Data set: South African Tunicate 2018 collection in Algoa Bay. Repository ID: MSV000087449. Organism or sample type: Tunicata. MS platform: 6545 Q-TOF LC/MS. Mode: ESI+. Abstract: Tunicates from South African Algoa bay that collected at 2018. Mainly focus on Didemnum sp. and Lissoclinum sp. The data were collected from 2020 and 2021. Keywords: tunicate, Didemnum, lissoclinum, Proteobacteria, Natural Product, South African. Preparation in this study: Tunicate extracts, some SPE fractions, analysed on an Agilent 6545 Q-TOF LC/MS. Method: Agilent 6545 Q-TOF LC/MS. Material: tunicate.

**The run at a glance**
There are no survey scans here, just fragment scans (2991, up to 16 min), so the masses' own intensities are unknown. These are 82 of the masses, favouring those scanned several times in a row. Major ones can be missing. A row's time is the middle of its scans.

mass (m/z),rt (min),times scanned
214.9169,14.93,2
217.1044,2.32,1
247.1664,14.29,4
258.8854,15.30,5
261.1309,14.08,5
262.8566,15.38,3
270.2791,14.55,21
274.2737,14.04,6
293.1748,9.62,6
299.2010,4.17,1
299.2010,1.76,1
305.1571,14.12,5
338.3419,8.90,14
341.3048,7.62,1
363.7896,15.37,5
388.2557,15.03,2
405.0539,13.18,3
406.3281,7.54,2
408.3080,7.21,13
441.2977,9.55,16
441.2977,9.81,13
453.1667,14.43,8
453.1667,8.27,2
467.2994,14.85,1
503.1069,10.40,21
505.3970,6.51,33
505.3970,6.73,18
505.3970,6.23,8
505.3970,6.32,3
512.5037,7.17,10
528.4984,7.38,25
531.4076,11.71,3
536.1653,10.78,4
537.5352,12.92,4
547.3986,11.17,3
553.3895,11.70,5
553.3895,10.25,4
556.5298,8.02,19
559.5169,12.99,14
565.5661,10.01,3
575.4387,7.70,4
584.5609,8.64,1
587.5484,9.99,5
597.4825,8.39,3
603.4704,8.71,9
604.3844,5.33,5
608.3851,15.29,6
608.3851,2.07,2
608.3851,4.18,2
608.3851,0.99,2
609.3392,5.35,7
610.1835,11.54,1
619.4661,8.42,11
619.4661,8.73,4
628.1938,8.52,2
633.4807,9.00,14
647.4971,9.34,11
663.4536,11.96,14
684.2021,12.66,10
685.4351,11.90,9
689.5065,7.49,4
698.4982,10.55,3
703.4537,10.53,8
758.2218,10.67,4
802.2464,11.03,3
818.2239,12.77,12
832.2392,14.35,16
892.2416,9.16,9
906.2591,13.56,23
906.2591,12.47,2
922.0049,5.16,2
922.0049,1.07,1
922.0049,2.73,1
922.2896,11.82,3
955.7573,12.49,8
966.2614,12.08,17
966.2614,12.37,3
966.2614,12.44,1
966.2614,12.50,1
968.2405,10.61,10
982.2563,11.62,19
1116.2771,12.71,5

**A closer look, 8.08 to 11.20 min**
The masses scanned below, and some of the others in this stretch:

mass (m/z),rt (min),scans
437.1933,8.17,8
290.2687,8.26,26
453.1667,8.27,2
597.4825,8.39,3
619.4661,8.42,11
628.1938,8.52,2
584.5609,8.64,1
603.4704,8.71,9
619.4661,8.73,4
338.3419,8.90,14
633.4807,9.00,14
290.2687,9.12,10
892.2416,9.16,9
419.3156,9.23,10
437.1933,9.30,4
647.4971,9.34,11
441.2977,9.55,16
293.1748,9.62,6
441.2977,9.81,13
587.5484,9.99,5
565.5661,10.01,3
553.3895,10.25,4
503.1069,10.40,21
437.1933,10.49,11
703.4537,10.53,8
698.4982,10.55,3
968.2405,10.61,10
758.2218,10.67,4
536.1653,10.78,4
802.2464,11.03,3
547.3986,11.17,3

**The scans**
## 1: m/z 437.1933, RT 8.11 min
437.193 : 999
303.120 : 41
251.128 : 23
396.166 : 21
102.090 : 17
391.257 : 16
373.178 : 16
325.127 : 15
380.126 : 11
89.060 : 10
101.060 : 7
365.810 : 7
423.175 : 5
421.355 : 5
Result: Ion formula probably C24H30NaO6+. This scan alone may not settle the call. Confidence 0.83.
Peak assignments: 437.193 C24H30NaO6+ precursor; 423.175 C23H28NaO6+; 373.178 C23H26NaO3+; 303.120 C15H20NaO5+; 251.128 C14H19O4+; 101.060 C5H9O2+

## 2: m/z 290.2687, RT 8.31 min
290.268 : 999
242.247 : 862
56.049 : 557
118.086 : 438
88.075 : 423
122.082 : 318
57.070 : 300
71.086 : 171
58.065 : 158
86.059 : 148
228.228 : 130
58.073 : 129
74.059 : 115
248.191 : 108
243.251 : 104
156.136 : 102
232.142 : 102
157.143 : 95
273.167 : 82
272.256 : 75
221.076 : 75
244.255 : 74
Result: Composition C16H36NO3+; not identified further. Confidence 0.99. Likely class: Organonitrogen compounds.
Peak assignments: 290.268 C16H36NO3+ precursor; 242.247 C15H32NO+; 122.082 C4H12NO3+; 118.086 C5H12NO2+; 88.075 C4H10NO+; 86.059 C4H8NO+; 71.086 C5H11+; 58.065 C3H8N+; 57.070 C4H9+; 56.049 C3H6N+
Possible structures for C16H35NO3 [M+H]+ (probability): 31% N,N-bis(2-hydroxyethyl)dodecan-1-amine oxide, CCCCCCCCCCCC[N+]([O-])(CCO)CCO; 69% other

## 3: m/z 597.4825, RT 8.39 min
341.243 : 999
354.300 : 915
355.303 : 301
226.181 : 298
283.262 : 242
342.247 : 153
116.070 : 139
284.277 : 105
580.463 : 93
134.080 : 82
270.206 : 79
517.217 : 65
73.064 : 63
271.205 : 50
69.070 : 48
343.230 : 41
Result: C34H65N2O6+; most likely C34H64N2O6 as [M+H]+. No structure assigned. Another ion of the same compound would help confirm this. Confidence 0.74.
Peak assignments: 354.300 C21H40NO3+; 341.243 C18H33N2O4+; 283.262 C18H35O2+; 271.205 C19H27O+; 270.206 C15H28NO3+; 226.181 C13H24NO2+; 116.070 C5H10NO2+; 73.064 C4H9O+; 69.070 C5H9+

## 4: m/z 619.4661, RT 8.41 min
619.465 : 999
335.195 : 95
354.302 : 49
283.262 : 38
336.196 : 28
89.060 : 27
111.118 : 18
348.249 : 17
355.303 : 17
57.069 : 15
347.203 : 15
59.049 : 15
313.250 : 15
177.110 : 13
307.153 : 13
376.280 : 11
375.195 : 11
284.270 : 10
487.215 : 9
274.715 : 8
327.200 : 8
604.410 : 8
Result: Comes out with scan 3, and together they fit one molecule, C34H64N2O6, as [M+H]+ there and [M+Na]+ here. So this ion is probably C34H64N2NaO6+.
Peak assignments: 619.465 C34H64N2NaO6+ precursor; 354.302 C21H40NO3+; 348.249 C19H35NNaO3+; 283.262 C18H35O2+; 59.049 C3H7O+; 57.069 C4H9+

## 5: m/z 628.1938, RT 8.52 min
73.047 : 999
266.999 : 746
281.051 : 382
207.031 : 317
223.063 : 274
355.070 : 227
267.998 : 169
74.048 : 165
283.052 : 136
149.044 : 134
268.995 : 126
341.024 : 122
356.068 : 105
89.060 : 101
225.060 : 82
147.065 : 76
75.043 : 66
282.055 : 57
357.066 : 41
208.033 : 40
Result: Fragments with one fitting formula: 89.060 C4H9O2+, 75.043 C3H7O2+.

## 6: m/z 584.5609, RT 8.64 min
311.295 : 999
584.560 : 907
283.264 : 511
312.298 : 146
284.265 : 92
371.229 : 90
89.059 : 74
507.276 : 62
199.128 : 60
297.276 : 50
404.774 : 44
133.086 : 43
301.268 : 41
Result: C36H74NO4+; most likely C36H70O4 as [M+NH4]+. No structure assigned. This scan alone may not settle the call. Confidence 0.74.
Peak assignments: 584.560 C36H74NO4+ precursor; 311.295 C20H39O2+; 283.264 C18H35O2+
Possible structures for C36H70O4 [M+NH4]+ (probability): 21% 2-hexadecanoyloxyethyl octadecanoate, CCCCCCCCCCCCCCCCCC(=O)OCCOC(=O)CCCCCCCCCCCCCCC; 6% octadecanoyl octadecaneperoxoate, CCCCCCCCCCCCCCCCCC(=O)OOC(=O)CCCCCCCCCCCCCCCCC; 4% 3-hexadecanoyloxybutan-2-yl hexadecanoate, CCCCCCCCCCCCCCCC(=O)OC(C)C(C)OC(=O)CCCCCCCCCCCCCCC; 69% other

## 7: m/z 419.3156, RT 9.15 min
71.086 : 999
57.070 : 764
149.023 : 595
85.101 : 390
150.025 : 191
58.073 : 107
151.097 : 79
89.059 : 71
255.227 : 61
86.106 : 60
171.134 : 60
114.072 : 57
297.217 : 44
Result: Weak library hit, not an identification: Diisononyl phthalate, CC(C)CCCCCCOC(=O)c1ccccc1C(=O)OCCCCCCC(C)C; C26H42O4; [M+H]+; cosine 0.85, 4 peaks. Candidate ion formulas, none certain: C26H43O4+, score 0.83. The first would be C26H42O4 as [M+H]+. If C26H43O4+: peaks explained: 151.097 C6H15O4+, 149.023 C8H5O3+, 85.101 C6H13+, 71.086 C5H11+, 57.070 C4H9+.

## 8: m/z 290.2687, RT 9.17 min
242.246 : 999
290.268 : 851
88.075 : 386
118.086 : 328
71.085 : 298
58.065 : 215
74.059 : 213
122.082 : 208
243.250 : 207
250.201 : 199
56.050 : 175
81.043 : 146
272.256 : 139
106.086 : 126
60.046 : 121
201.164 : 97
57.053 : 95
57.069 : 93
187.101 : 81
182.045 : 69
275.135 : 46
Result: C16H36NO3+; most likely C16H35NO3 as [M+H]+. No structure assigned.

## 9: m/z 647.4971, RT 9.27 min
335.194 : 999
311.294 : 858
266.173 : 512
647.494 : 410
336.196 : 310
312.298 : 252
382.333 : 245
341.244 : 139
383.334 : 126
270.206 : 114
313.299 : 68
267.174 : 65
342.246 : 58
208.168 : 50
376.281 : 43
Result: C36H68N2NaO6+; most likely C36H68N2O6 as [M+Na]+. No structure assigned. Confidence 0.78.
Peak assignments: 647.494 C36H68N2NaO6+ precursor; 382.333 C23H44NO3+; 376.281 C21H39NNaO3+; 335.194 C16H28N2NaO4+; 311.294 C20H39O2+; 270.206 C15H28NO3+; 266.173 C13H25NNaO3+; 208.168 C13H22NO+

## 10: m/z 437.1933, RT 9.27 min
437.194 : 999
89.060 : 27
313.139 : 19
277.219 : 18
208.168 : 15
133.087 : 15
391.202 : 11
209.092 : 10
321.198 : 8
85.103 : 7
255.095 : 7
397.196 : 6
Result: Ion formula probably C24H30NaO6+. This scan alone may not settle the call.

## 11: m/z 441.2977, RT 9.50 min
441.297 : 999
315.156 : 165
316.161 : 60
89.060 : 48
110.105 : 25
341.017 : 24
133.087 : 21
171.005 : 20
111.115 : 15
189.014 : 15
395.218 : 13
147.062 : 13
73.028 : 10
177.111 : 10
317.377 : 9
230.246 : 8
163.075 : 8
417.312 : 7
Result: C26H42NaO4+; most likely C26H42O4 as [M+Na]+. No structure assigned. Confidence 0.80. Likely class: Benzene and substituted derivatives.
Peak assignments: 441.297 C26H42NaO4+ precursor; 315.156 C17H24NaO4+; 163.075 C10H11O2+; 73.028 C3H5O2+

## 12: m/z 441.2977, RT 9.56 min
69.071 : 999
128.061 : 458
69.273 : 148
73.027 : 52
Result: Composition C26H42NaO4+; not identified further. This scan alone may not settle the call.

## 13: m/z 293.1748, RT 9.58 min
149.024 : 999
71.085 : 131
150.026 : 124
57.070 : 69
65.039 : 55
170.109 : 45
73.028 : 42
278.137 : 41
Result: C17H25O4+; most likely C17H24O4 as [M+H]+. No structure assigned. Confidence 0.96. Likely class: Benzene and substituted derivatives.
Peak assignments: 149.024 C8H5O3+; 73.028 C3H5O2+; 71.085 C5H11+; 65.039 C5H5+; 57.070 C4H9+
Possible structures for C17H24O4 [M+H]+ (probability): 18% monoisononyl phthalate, CC(C)CCCCCCOC(=O)c1ccccc1C(=O)O; 17% 2-nonoxycarbonylbenzoic acid, CCCCCCCCCOC(=O)c1ccccc1C(=O)O; 65% other

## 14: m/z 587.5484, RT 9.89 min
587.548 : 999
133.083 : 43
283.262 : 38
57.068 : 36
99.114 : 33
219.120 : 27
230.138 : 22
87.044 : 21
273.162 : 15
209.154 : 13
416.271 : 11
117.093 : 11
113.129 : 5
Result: Ion formula probably C36H72N2NaO2+. Another ion of the same compound would help confirm this.

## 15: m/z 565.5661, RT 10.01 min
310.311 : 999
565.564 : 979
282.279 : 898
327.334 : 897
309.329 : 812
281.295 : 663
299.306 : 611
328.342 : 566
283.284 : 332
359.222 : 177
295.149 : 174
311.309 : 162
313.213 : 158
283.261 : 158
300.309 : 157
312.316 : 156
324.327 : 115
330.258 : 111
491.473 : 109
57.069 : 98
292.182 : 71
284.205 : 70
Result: Composition C36H73N2O2+; not identified further. This scan alone may not settle the call.

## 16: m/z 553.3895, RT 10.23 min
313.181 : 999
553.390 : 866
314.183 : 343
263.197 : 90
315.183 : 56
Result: C30H58NaO5S+; most likely C30H58O5S as [M+Na]+. No structure assigned. Confidence 0.71.
Peak assignments: 553.390 C30H58NaO5S+ precursor; 313.181 C15H30NaO3S+; 263.197 C15H28NaO2+
Possible structures for C30H58O5S [M+Na]+ (probability): 21% Didodecyl 3,3'-sulphinylbispropionate, CCCCCCCCCCCCOC(=O)CC[S+]([O-])CCC(=O)OCCCCCCCCCCCC; 79% other

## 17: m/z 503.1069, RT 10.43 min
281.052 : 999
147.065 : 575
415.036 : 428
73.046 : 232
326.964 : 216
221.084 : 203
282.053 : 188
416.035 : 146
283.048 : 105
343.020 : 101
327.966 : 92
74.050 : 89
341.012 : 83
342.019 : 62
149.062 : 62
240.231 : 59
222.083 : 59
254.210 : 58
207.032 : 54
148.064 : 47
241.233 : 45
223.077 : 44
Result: Reads as siloxane background ion. Confidence 0.95.

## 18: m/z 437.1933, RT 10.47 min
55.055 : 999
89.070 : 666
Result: Ion formula probably C24H30NaO6+. This scan alone may not settle the call. Confidence 0.89.
Peak assignments: 55.055 C4H7+

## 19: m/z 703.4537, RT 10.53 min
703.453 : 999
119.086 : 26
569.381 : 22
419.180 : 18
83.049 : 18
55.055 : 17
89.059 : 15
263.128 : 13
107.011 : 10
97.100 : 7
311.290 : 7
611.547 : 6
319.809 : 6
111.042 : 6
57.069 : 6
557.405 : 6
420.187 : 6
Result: C42H64NaO7+; most likely C42H64O7 as [M+Na]+. No structure assigned. This scan alone may not settle the call. Confidence 0.78.
Peak assignments: 703.453 C42H64NaO7+ precursor; 263.128 C15H19O4+; 119.086 C9H11+; 111.042 C4H8NaO2+; 107.011 C4H4NaO2+; 83.049 C5H7O+; 57.069 C4H9+; 55.055 C4H7+
Possible structures for C42H64O7 [M+Na]+ (probability): 35% CCCCCCCCCCCCCCCCCC(=O)OCC(O)C1OC(c2ccc(C)c(C)c2)OC2COC(c3ccc(C)c(C)c3)OC21; 65% other

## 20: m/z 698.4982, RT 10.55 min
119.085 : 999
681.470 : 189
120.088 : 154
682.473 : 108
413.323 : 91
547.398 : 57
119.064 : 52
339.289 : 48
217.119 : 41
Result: Comes out with scan 19, and together they fit one molecule, C42H64O7, as [M+Na]+ there and [M+NH4]+ here. So this ion is probably C42H68NO7+.
Peak assignments: 681.470 C42H65O7+; 547.398 C33H55O6+; 339.289 C21H39O3+; 119.085 C9H11+
Possible structures for C42H64O7 [M+NH4]+ (probability): 33% CCCCCCCCCCCCCCCCCC(=O)OCC(O)C1OC(c2ccc(C)c(C)c2)OC2COC(c3ccc(C)c(C)c3)OC21; 67% other

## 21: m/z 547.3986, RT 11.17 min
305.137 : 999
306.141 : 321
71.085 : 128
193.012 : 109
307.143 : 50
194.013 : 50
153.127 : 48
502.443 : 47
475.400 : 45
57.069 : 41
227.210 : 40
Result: Neutral formula C33H54O6 ([M+H]+); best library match Tris(2-ethylhexyl)trimellitate, SMILES CCCCC(CC)COC(=O)c1ccc(C(=O)OCC(CC)CCCC)c(C(=O)OCC(CC)CCCC)c1. Stereochemistry is not determined.
Peak assignments: 305.137 C17H21O5+; 193.012 C9H5O5+; 71.085 C5H11+; 57.069 C4H9+

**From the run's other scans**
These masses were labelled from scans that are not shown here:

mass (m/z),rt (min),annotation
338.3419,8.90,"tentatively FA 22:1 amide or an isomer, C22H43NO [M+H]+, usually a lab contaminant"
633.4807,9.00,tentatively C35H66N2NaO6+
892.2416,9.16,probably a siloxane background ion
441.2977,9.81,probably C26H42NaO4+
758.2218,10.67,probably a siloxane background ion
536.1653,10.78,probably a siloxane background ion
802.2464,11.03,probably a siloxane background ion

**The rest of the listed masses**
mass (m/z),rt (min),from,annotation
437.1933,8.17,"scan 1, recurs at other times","tentatively C24H30NaO6+ (perhaps background, or a peak's tail)"
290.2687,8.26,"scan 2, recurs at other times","C16H36NO3+ (perhaps background, or a peak's tail)"
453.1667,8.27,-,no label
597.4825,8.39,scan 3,probably C34H64N2O6 [M+H]+
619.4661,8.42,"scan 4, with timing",probably [M+Na]+ of the molecule that gives 597.4825 (C34H64N2O6)
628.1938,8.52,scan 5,no label
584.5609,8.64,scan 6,probably C36H70O4 [M+NH4]+
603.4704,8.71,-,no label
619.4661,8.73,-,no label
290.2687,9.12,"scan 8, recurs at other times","probably C16H35NO3 [M+H]+ (perhaps background, or a peak's tail)"
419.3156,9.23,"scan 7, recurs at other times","no label (perhaps background, or a peak's tail)"
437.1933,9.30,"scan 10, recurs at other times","tentatively C24H30NaO6+ (perhaps background, or a peak's tail)"
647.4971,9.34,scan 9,probably C36H68N2O6 [M+Na]+
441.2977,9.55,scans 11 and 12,probably C26H42O4 [M+Na]+
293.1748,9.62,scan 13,probably C17H24O4 [M+H]+
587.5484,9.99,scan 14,tentatively C36H72N2NaO2+
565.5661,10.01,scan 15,probably C36H73N2O2+
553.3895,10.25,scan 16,probably C30H58O5S [M+Na]+
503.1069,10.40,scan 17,probably a siloxane background ion
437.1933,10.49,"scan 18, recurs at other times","tentatively C24H30NaO6+ (perhaps background, or a peak's tail)"
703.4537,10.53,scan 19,probably C42H64O7 [M+Na]+
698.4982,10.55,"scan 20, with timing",probably [M+NH4]+ of the molecule that gives 703.4537 (C42H64O7)
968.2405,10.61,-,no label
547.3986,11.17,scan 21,"putatively Tris(2-ethylhexyl)trimellitate or an isomer, C33H54O6 [M+H]+, usually a lab contaminant"

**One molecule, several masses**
- At 8.39 min, 2 masses probably come from one molecule, C34H64N2O6: 597.4825 [M+H]+ and 619.4661 [M+Na]+.
- At 10.53 min, 2 masses probably come from one molecule, C42H64O7: 703.4537 [M+Na]+ and 698.4982 [M+NH4]+.